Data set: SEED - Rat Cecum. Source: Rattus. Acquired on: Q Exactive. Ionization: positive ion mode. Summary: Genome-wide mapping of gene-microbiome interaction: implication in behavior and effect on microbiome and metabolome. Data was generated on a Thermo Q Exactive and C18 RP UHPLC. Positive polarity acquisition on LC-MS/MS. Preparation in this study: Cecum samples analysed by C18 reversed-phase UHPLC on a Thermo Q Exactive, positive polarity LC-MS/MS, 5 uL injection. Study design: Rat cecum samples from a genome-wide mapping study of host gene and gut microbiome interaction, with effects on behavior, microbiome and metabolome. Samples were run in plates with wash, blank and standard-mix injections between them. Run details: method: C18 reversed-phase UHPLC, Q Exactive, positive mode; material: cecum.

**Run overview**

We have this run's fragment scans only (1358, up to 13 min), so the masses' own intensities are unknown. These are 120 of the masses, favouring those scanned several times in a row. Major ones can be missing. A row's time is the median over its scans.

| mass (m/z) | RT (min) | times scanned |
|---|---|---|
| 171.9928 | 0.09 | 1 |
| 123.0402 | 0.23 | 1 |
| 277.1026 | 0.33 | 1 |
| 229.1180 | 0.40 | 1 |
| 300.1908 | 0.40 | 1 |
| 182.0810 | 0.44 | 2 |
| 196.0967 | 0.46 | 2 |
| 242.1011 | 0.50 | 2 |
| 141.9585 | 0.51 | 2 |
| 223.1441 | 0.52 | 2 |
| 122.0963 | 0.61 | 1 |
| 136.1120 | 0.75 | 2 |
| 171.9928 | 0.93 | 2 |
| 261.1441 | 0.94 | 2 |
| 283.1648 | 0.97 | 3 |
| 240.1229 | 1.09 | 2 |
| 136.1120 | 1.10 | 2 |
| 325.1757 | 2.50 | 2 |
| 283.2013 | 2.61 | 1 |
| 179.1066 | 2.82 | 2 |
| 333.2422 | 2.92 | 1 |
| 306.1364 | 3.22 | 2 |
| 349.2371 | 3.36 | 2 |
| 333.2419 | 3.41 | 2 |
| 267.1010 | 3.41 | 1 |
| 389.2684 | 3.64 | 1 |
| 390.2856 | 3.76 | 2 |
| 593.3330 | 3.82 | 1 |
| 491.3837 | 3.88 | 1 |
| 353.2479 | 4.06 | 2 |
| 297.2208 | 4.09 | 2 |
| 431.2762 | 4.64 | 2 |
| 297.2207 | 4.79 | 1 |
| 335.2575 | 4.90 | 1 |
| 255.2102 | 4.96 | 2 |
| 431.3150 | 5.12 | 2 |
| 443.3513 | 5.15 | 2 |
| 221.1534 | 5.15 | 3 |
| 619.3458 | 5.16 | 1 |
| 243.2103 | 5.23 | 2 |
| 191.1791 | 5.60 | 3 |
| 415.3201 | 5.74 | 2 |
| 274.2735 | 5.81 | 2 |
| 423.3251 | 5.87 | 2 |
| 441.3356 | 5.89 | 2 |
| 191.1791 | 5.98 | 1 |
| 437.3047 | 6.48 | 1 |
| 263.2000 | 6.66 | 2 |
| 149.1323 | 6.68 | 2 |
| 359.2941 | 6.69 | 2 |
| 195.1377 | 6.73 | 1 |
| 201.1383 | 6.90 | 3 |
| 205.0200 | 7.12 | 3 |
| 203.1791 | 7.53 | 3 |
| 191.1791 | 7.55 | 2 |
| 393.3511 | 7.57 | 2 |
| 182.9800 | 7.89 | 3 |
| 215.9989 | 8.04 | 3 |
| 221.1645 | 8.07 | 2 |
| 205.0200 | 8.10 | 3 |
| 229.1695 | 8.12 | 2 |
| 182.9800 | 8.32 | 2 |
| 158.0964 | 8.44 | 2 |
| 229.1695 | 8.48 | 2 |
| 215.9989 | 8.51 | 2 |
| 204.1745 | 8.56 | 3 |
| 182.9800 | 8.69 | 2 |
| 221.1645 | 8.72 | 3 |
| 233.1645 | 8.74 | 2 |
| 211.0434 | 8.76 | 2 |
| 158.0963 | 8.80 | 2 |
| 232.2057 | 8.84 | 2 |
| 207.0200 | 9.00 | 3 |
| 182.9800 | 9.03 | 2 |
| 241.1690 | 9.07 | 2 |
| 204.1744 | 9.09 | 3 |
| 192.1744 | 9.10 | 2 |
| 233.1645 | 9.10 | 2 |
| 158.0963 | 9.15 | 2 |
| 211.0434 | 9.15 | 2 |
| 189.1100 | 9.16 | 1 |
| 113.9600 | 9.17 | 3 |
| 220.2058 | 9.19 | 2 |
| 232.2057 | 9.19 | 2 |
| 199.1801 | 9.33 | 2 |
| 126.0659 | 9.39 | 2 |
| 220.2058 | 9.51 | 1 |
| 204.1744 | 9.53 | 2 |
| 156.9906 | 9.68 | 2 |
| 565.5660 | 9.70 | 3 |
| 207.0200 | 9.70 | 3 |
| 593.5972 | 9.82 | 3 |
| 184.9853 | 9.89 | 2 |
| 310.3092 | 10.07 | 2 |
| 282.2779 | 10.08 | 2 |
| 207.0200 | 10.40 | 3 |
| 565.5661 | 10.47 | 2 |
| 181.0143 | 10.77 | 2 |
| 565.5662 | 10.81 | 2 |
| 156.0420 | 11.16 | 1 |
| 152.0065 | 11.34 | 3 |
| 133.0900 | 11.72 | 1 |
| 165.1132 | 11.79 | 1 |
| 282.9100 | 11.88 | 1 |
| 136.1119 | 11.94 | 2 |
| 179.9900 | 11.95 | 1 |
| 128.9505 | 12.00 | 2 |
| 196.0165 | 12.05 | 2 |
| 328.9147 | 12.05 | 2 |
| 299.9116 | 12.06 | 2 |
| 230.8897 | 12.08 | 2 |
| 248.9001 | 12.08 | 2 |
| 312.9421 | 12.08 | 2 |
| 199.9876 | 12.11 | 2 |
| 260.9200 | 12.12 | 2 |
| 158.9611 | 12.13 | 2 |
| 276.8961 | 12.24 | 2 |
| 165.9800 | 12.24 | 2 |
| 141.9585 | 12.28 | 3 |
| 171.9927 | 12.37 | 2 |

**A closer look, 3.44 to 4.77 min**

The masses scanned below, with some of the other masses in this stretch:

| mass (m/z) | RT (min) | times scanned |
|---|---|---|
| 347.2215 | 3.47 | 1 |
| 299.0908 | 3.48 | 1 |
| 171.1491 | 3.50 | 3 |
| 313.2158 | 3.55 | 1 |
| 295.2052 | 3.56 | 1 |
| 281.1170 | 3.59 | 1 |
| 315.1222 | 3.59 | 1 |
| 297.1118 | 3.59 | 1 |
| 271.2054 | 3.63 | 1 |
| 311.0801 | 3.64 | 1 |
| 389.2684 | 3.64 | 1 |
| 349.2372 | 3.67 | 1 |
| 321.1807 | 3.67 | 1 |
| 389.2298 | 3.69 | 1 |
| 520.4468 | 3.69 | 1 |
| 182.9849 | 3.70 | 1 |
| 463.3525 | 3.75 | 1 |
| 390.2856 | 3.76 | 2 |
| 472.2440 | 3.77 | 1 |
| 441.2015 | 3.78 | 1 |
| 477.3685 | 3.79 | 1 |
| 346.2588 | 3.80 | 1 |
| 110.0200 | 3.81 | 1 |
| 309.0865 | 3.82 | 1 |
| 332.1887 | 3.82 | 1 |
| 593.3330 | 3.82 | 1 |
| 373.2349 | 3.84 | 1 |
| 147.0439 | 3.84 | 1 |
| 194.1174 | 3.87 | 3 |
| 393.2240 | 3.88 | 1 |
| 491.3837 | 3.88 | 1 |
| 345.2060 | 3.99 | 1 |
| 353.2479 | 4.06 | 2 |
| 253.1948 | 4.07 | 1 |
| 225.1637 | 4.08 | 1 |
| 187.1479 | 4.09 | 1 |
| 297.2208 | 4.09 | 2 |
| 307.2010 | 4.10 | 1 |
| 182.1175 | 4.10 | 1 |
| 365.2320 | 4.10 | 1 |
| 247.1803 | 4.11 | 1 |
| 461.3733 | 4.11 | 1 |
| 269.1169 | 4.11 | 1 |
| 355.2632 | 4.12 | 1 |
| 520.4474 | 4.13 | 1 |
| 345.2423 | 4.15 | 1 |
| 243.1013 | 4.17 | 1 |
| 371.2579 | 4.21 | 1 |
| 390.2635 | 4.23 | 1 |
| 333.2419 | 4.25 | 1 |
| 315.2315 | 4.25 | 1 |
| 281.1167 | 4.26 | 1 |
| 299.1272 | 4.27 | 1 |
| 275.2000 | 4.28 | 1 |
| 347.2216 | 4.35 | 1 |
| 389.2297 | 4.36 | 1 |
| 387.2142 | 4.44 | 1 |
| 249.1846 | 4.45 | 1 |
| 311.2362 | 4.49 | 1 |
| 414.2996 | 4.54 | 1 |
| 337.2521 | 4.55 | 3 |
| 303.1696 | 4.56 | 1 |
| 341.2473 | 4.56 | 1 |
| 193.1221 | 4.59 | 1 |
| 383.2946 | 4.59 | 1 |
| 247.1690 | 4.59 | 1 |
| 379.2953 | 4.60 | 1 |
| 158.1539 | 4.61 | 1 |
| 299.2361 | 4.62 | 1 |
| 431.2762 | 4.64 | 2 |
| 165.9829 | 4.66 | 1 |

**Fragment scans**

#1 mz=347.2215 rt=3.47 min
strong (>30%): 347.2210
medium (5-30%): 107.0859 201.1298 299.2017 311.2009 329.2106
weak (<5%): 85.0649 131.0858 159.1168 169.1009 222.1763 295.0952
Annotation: Ion formula C21H31O4+; adduct and structure open. Confidence 0.99. Class: Steroids and steroid derivatives.
Possible structures (probability): Nodulisporisteroid P, CC(=O)C1CCC2C3=C(CCC12C)C(C)(CCC(=O)O)C(CO)C(O)C3 as [M+H-H2O]+ 0.08; CC(=O)C1CCC2C3=CC(=O)C4CC(O)C(O)CC4(C)C3CCC12C as [M+H]+ 0.08; CC(=O)C1CCC2C3CCC4=CC(=O)CCC4(CO)C3C(O)CC12C as [M+H]+ (in silico) 0.05; CC(=O)C1CCC2C3C(=O)C=C4CC(O)CCC4(C)C3C(O)CC12C as [M+H]+ 0.05; not listed 0.74
Peak assignments: 85.0649 C5H9O+; 107.0859 C8H11+; 131.0858 C10H11+; 159.1168 C12H15+ (loss of C9H16O4); 169.1009 C13H13+ (loss of C8H18O4); 311.2009 C21H27O2+ (loss of 2 H2O); 329.2106 C21H29O3+ (loss of H2O); 347.2210 C21H31O4+ (precursor)

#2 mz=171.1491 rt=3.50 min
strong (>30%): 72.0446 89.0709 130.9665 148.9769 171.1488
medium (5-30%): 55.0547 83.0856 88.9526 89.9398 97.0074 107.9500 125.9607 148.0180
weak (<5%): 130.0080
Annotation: Tentative composition C9H19N2O+.

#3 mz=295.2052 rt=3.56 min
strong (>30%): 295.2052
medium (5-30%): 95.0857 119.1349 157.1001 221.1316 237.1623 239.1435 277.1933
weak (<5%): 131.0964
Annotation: Tentatively dydrogesterone, CC(=O)C1CCC2C3C=CC4=CC(=O)CCC4(C)C3CCC12C (C21H28O2, [M+H-H2O]+). This scan alone may not settle the call. Confidence 0.69.
Possible structures for C21H28O2 [M+H-H2O]+ (probability): dydrogesterone, CC(=O)C1CCC2C3C=CC4=CC(=O)CCC4(C)C3CCC12C 0.69; CC(=O)C1CCC2C3C(=O)C=C4C=CCCC4(C)C3CCC12C 0.07; CC(=O)C1CCC2C3C(C=O)=C4C=CCCC4(C)C3CCC12C 0.04; not listed 0.20
Peak assignments: 95.0857 C7H11+; 157.1001 C12H13+ (loss of C9H14O); 221.1316 C17H17+ (loss of C4H10O); 239.1435 C17H19O+ (loss of C4H8); 295.2052 C21H27O+ (precursor)

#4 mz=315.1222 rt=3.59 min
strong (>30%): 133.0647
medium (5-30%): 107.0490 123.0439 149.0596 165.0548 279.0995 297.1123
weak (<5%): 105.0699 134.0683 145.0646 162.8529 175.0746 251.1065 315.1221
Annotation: Likely formula C18H18O5 ([M+H]+, ion C18H19O5+). Confidence 0.99. Class: Furanoid lignans.
Possible structures for C18H18O5 [M+H]+ (probability): 5-Hydroxyenterolactone, O=C1OCC(Cc2cccc(O)c2)C1Cc1cc(O)cc(O)c1 0.26; 4'-Hydroxyenterolactone, O=C1OCC(Cc2ccc(O)c(O)c2)C1Cc1cccc(O)c1 0.10; 4-Hydroxyenterolactone, O=C1OCC(Cc2cccc(O)c2)C1Cc1ccc(O)c(O)c1 0.08; 6'-Hydroxyenterolactone, O=C1OCC(Cc2cc(O)ccc2O)C1Cc1cccc(O)c1 0.04; 6-Hydroxyenterolactone, O=C1OCC(Cc2cccc(O)c2)C1Cc1cc(O)ccc1O 0.04; not listed 0.48
Peak assignments: 107.0490 C7H7O+; 123.0439 C7H7O2+ (loss of C11H12O3); 133.0647 C9H9O+ (loss of C9H10O4); 149.0596 C9H9O2+ (loss of C9H10O3); 165.0548 C9H9O3+ (loss of C9H10O2); 297.1123 C18H17O4+ (loss of H2O); 315.1221 C18H19O5+ (precursor)

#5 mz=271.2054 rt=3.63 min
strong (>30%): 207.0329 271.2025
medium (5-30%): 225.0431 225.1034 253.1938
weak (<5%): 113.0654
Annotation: Reads as siloxane background ion. Confidence 0.95.

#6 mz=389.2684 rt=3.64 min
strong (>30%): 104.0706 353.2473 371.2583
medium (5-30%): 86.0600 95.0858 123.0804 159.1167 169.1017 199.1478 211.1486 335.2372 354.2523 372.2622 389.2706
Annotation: Likely formula C24H36O4 ([M+H]+, ion C24H37O4+). Confidence 0.73. Class: Steroids and steroid derivatives. This scan alone may not settle the call.
Possible structures (probability): 3,12-Diketocholanic acid, CC(CCC(=O)O)C1CCC2C3CCC4CC(=O)CCC4(C)C3CC(=O)C12C as [M+H]+ 0.15; 7-Ketodeoxycholic acid, CC(CCC(=O)O)C1CCC2C3C(=O)CC4CC(O)CCC4(C)C3CC(O)C12C as [M+H-H2O]+ 0.13; 3beta-Hydroxy-11-oxo-5beta-chol-8-en-24-oic Acid, CC(CCC(=O)O)C1CCC2C3=C(C(=O)CC21C)C1(C)CCC(O)CC1CC3 as [M+H]+ 0.09; 7alpha-hydroxy-3-oxochol-4-en-24-oate, CC(CCC(=O)O)C1CCC2C3C(O)CC4=CC(=O)CCC4(C)C3CCC12C as [M+H]+ 0.05; 3beta-Hydroxy-7-oxochol-5-en-24-oic Acid, CC(CCC(=O)O)C1CCC2C3C(=O)C=C4CC(O)CCC4(C)C3CCC12C as [M+H]+ 0.05; not listed 0.53
Peak assignments: 95.0858 C7H11+; 123.0804 C8H11O+; 159.1167 C12H15+; 169.1017 C13H13+; 199.1478 C15H19+ (loss of C9H18O4); 211.1486 C16H19+ (loss of C8H18O4); 335.2372 C24H31O+ (loss of 3 H2O); 353.2473 C24H33O2+ (loss of 2 H2O); 371.2583 C24H35O3+ (loss of H2O); 389.2706 C24H37O4+ (precursor)

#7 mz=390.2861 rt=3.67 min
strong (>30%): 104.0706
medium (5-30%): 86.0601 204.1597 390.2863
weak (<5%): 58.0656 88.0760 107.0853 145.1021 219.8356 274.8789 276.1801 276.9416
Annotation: Small ions: 104.0706 C4H10NO2+, 86.0601 C4H8NO+.

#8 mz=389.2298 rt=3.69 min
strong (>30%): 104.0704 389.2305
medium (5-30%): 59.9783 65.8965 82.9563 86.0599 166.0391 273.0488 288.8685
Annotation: Tentative composition C21H34NaO5+. This scan alone may not settle the call. Much of the strong signal is not assigned to this ion.

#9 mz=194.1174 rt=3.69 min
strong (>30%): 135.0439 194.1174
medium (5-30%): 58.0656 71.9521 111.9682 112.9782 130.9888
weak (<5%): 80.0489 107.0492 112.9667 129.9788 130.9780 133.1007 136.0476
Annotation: Likely formula C11H16NO2 ([M]+, ion C11H16NO2+). Confidence 0.81.
Possible structures for C11H16NO2 [M]+ (probability): (4-carboxyphenyl)methyl-trimethylazanium, C[N+](C)(C)Cc1ccc(C(=O)O)cc1 0.48; (3-carboxyphenyl)methyl-trimethylazanium, C[N+](C)(C)Cc1cccc(C(=O)O)c1 0.03; not listed 0.49
Peak assignments: 58.0656 C3H8N+ (loss of C8H8O2); 135.0439 C8H7O2+ (loss of C3H9N); 194.1174 C11H16NO2+ (precursor)

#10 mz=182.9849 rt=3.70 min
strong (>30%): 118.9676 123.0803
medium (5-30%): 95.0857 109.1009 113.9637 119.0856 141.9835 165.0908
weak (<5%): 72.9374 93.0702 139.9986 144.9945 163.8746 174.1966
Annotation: Reads as inorganic or metal-containing ion. This scan alone may not settle the call. Confidence 0.78.

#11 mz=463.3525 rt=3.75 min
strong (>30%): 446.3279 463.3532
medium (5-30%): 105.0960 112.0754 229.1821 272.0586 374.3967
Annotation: Tentative composition C27H47N2O4+.

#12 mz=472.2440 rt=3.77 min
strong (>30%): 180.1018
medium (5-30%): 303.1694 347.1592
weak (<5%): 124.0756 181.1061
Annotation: Formula candidates: C25H34N3O6+, score 0.38.

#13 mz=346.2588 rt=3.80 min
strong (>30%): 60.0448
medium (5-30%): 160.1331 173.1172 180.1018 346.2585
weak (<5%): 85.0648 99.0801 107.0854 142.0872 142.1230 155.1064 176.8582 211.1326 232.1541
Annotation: Tentative composition C18H36NO5+. This scan alone may not settle the call. Confidence 0.83.
Peak assignments: 60.0448 C2H6NO+; 160.1331 C8H18NO2+ (loss of C10H18O3); 173.1172 C9H17O3+ (loss of C9H19NO2); 180.1018 C10H14NO2+; 232.1541 C11H22NO4+ (loss of C7H14O); 346.2585 C18H36NO5+ (precursor)

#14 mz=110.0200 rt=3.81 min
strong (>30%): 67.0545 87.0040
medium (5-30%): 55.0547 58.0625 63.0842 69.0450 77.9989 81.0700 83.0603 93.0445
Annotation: Reads as inorganic or metal-containing ion. This scan alone may not settle the call. Confidence 0.90.

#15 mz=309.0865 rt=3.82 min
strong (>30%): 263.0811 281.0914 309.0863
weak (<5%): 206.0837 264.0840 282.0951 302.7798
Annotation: Likely Flazin, O=C(O)c1cc2c([nH]c3ccccc32)c(-c2ccc(CO)o2)n1 (C17H12N2O4, [M+H]+). Confidence 0.75.
Possible structures for C17H12N2O4 [M+H]+ (probability): Flazin, O=C(O)c1cc2c([nH]c3ccccc32)c(-c2ccc(CO)o2)n1 0.75; not listed 0.25
Peak assignments: 263.0811 C16H11N2O2+ (loss of CH2O2); 281.0914 C16H13N2O3+ (loss of CO); 309.0863 C17H13N2O4+ (precursor)

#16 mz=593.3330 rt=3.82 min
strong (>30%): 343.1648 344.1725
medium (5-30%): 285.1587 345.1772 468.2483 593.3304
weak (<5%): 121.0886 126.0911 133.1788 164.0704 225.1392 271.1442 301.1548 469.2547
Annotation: Likely formula C33H44N4O6 ([M+H]+, ion C33H45N4O6+). Confidence 0.74. Class: Tetrapyrroles and derivatives.
Possible structures for C33H44N4O6 [M+H]+ (probability): CCC1=C(C)C(Cc2[nH]c(C=C3N=C(CC4NC(=O)C(C)C4CC)C(C)=C3CCC(=O)O)c(CCC(=O)O)c2C)NC1=O (in silico) 0.16; not listed 0.84
Peak assignments: 271.1442 C16H19N2O2+; 285.1587 C17H21N2O2+; 343.1648 C19H23N2O4+; 344.1725 C19H24N2O4+•; 468.2483 C26H34N3O5+ (loss of C7H11NO); 593.3304 C33H45N4O6+ (precursor)

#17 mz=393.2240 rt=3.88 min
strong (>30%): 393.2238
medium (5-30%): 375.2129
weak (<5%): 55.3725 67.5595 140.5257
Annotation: Likely formula C20H34O6 ([M+Na]+, ion C20H34NaO6+). This scan alone may not settle the call. Confidence 0.72.
Possible structures for C20H34O6 [M+Na]+ (probability): 6-keto-PGF1a, CCCCCC(O)C=CC1C(O)CC(O)C1CC(=O)CCCCC(=O)O 0.29; grayanotoxin III, CC1(O)CC23CC(O)C4(O)C(CC(O)C4(C)C)C(C)(O)C2CCC1C3O 0.05; Kalmanol, CC1(O)CC2(O)CC(O)C3(O)C(CC(O)C3(C)C)C(C)(O)C3CCC1C32 0.04; not listed 0.62
Peak assignments: 375.2129 C20H32NaO5+ (loss of H2O); 393.2238 C20H34NaO6+ (precursor)

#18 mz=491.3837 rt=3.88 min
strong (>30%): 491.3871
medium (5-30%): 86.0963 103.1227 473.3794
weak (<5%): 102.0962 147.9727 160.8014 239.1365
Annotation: Formula candidates: C29H51N2O4+, score 0.21. Small ions: 103.1227 C5H15N2+, 86.0963 C5H12N+. Possible markers: 86.0963 (leucine or isoleucine immonium).

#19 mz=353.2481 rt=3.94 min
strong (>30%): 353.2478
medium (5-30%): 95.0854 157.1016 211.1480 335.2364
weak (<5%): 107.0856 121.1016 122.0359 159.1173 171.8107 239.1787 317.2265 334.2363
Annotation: Tentative composition C24H33O2+. Confidence 0.80.
Peak assignments: 95.0854 C7H11+; 107.0856 C8H11+; 121.1016 C9H13+; 122.0359 C7H6O2+•; 157.1016 C12H13+ (loss of C12H20O2); 159.1173 C12H15+ (loss of C12H18O2); 211.1480 C16H19+ (loss of C8H14O2); 239.1787 C18H23+ (loss of C6H10O2); 317.2265 C24H29+ (loss of 2 H2O); 335.2364 C24H31O+ (loss of H2O); 353.2478 C24H33O2+ (precursor)

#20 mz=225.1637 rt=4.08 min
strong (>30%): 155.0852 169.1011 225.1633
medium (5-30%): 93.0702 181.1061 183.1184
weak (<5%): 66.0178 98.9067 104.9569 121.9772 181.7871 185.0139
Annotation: Tentative composition C17H21+. May be an in-source fragment. Confidence 0.72.
Peak assignments: 93.0702 C7H9+ (loss of C10H12); 155.0852 C12H11+ (loss of C5H10); 169.1011 C13H13+ (loss of C4H8); 225.1633 C17H21+ (precursor)

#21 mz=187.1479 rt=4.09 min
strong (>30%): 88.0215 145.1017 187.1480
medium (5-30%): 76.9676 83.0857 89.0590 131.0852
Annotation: Ion formula C14H19+; adduct and structure open.

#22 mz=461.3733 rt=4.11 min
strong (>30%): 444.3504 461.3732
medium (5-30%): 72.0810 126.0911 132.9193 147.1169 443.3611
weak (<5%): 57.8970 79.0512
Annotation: Ion formula C28H49N2O3+; adduct and structure open.

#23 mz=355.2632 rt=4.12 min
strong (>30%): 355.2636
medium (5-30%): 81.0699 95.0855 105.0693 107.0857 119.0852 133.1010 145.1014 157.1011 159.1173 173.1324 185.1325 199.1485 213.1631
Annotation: Ion formula C24H35O2+; adduct and structure open. Confidence 1.00. Class: Steroids and steroid derivatives.
Peak assignments: 81.0699 C6H9+; 95.0855 C7H11+; 105.0693 C8H9+; 107.0857 C8H11+; 119.0852 C9H11+; 133.1010 C10H13+; 145.1014 C11H13+; 157.1011 C12H13+ (loss of C12H22O2); 159.1173 C12H15+ (loss of C12H20O2); 173.1324 C13H17+ (loss of C11H18O2); 185.1325 C14H17+ (loss of C10H18O2); 199.1485 C15H19+ (loss of C9H16O2); 213.1631 C16H21+ (loss of C8H14O2); 355.2636 C24H35O2+ (precursor)

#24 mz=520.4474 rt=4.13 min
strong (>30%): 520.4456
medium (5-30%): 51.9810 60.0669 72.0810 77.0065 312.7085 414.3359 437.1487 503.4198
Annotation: Likely formula C31H57N3O3 ([M+H]+, ion C31H58N3O3+).

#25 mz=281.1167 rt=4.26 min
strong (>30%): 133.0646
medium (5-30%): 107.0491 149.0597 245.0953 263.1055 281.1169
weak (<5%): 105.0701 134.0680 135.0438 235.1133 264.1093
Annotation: Ion formula C18H17O3+; adduct and structure open. Confidence 0.98. Class: Furanoid lignans.
Peak assignments: 107.0491 C7H7O+ (loss of C11H10O2); 133.0646 C9H9O+ (loss of C9H8O2); 149.0597 C9H9O2+ (loss of C9H8O); 245.0953 C18H13O+ (loss of 2 H2O); 263.1055 C18H15O2+ (loss of H2O); 281.1169 C18H17O3+ (precursor)

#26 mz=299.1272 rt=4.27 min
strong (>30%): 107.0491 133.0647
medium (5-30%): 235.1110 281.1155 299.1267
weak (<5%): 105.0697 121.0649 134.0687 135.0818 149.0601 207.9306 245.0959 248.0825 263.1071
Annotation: Enterolactone, C18H18O4, [M+H]+, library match (level 2). SMILES O=C1OCC(Cc2cccc(O)c2)C1Cc1cccc(O)c1.
Peak assignments: 105.0697 C8H9+ (loss of C10H10O4); 107.0491 C7H7O+ (*Cc1cccc(O)c1); 121.0649 C8H9O+ (loss of C10H10O3); 133.0647 C9H9O+ (loss of C9H10O3); 149.0601 C9H9O2+ (loss of C9H10O2); 235.1110 C17H15O+ (loss of CH2O2 + H2O); 245.0959 C18H13O+ (loss of 3 H2O); 263.1071 C18H15O2+ (loss of 2 H2O); 299.1267 C18H19O4+ (precursor)

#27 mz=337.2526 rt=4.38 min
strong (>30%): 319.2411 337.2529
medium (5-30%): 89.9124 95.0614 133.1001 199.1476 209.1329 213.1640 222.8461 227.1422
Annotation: Ion formula C24H33O+; adduct and structure open. Confidence 0.96.
Peak assignments: 199.1476 C15H19+ (loss of C9H14O); 209.1329 C16H17+ (loss of C8H16O); 213.1640 C16H21+ (loss of C8H12O); 227.1422 C16H19O+ (loss of C8H14); 319.2411 C24H31+ (loss of H2O); 337.2529 C24H33O+ (precursor)

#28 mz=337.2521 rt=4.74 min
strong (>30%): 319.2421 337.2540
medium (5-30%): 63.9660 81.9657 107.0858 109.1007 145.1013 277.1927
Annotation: Tentative composition C24H33O+. Confidence 0.71.
Peak assignments: 107.0858 C8H11+; 109.1007 C8H13+; 145.1013 C11H13+ (loss of C13H20O); 319.2421 C24H31+ (loss of H2O); 337.2540 C24H33O+ (precursor)

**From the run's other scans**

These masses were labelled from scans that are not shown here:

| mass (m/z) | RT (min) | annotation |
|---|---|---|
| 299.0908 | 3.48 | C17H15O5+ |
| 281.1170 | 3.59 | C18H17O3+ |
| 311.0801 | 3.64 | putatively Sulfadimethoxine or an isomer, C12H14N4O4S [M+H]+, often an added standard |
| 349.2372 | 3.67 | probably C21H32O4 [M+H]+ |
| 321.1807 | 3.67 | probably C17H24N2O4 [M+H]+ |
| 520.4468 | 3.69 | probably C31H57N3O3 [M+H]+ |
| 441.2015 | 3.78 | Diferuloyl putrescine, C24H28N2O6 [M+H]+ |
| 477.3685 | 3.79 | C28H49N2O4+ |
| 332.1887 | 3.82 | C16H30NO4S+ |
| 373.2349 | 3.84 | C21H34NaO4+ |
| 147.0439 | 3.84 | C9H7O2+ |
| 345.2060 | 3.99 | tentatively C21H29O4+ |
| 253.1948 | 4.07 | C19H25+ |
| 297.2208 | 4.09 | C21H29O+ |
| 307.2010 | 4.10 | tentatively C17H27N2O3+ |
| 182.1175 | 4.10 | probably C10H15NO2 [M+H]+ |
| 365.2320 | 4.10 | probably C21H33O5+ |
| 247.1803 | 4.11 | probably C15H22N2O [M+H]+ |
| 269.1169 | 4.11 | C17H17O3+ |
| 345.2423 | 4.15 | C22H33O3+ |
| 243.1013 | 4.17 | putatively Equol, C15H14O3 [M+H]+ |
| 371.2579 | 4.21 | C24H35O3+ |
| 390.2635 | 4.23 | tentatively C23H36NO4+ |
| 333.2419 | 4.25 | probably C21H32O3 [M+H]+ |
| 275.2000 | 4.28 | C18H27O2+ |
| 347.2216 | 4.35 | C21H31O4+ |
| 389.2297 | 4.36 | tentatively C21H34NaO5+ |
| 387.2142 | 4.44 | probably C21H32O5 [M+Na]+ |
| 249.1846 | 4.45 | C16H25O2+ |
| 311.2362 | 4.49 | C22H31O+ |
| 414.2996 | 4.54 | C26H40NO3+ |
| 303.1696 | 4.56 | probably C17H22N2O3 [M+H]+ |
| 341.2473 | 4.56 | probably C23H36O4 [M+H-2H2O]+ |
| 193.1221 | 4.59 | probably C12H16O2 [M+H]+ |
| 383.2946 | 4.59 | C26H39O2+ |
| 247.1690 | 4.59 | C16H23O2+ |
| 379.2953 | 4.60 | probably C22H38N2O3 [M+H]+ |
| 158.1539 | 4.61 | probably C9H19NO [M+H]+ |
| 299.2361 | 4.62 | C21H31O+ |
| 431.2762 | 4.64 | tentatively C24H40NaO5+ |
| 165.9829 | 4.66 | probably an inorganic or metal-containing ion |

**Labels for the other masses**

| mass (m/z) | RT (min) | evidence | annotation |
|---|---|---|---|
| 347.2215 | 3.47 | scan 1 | C21H31O4+ |
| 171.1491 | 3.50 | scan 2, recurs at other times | tentatively C9H19N2O+ (perhaps background, or a peak's tail) |
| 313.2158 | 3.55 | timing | probably [M+H]+ of the molecule that gives 295.2052 (tentatively dydrogesterone) |
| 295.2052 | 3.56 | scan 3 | tentatively dydrogesterone, C21H28O2 [M+H-H2O]+ |
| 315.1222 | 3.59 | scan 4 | probably C18H18O5 [M+H]+ |
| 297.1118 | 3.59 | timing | probably [M+H-H2O]+ of the molecule that gives 315.1222 (C18H18O5) |
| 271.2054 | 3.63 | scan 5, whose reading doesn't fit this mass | unlabelled |
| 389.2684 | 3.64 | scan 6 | probably C24H36O4 [M+H]+ |
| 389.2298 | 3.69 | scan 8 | tentatively C21H34NaO5+ (the spectrum may be mixed) |
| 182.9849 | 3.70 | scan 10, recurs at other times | probably an inorganic or metal-containing ion (perhaps background, or a peak's tail) |
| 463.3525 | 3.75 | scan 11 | tentatively C27H47N2O4+ |
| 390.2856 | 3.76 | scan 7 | unlabelled |
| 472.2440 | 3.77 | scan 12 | unlabelled |
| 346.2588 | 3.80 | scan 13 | tentatively C18H36NO5+ |
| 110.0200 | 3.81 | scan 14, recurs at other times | probably an inorganic or metal-containing ion (perhaps background, or a peak's tail) |
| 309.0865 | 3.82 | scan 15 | likely Flazin, C17H12N2O4 [M+H]+ |
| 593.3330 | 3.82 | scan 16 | probably C33H44N4O6 [M+H]+ |
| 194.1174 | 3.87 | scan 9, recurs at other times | probably C11H16NO2 [M]+ (perhaps background, or a peak's tail) |
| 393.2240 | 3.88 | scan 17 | probably C20H34O6 [M+Na]+ |
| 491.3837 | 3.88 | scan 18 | unlabelled |
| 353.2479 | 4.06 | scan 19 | tentatively C24H33O2+ |
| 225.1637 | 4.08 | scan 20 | tentatively C17H21+ |
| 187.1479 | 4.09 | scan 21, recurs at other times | probably C14H19+ (perhaps background, or a peak's tail) |
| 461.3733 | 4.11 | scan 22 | probably C28H49N2O3+ |
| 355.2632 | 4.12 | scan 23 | C24H35O2+ |
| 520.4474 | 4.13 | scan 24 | probably C31H57N3O3 [M+H]+ |
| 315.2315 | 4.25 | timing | probably [M+H-H2O]+ of the molecule that gives 333.2419 (C21H32O3) |
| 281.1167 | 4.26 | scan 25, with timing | probably [M+H-H2O]+ of the molecule that gives 299.1272 (putatively Enterolactone) |
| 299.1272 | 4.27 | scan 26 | putatively Enterolactone, C18H18O4 [M+H]+ |
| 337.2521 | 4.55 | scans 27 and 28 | C24H33O+ |

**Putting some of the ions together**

- At 3.56 min, 2 masses probably come from one molecule, tentatively dydrogesterone (C21H28O2): 295.2052 [M+H-H2O]+ and 313.2158 [M+H]+.
- At 3.59 min, 2 masses probably come from one molecule, C18H18O5: 315.1222 [M+H]+ and 297.1118 [M+H-H2O]+.
- At 4.25 min, 2 masses probably come from one molecule, C21H32O3: 333.2419 [M+H]+ and 315.2315 [M+H-H2O]+.
- At 4.27 min, 2 masses probably come from one molecule, putatively Enterolactone (C18H18O4): 299.1272 [M+H]+ and 281.1167 [M+H-H2O]+.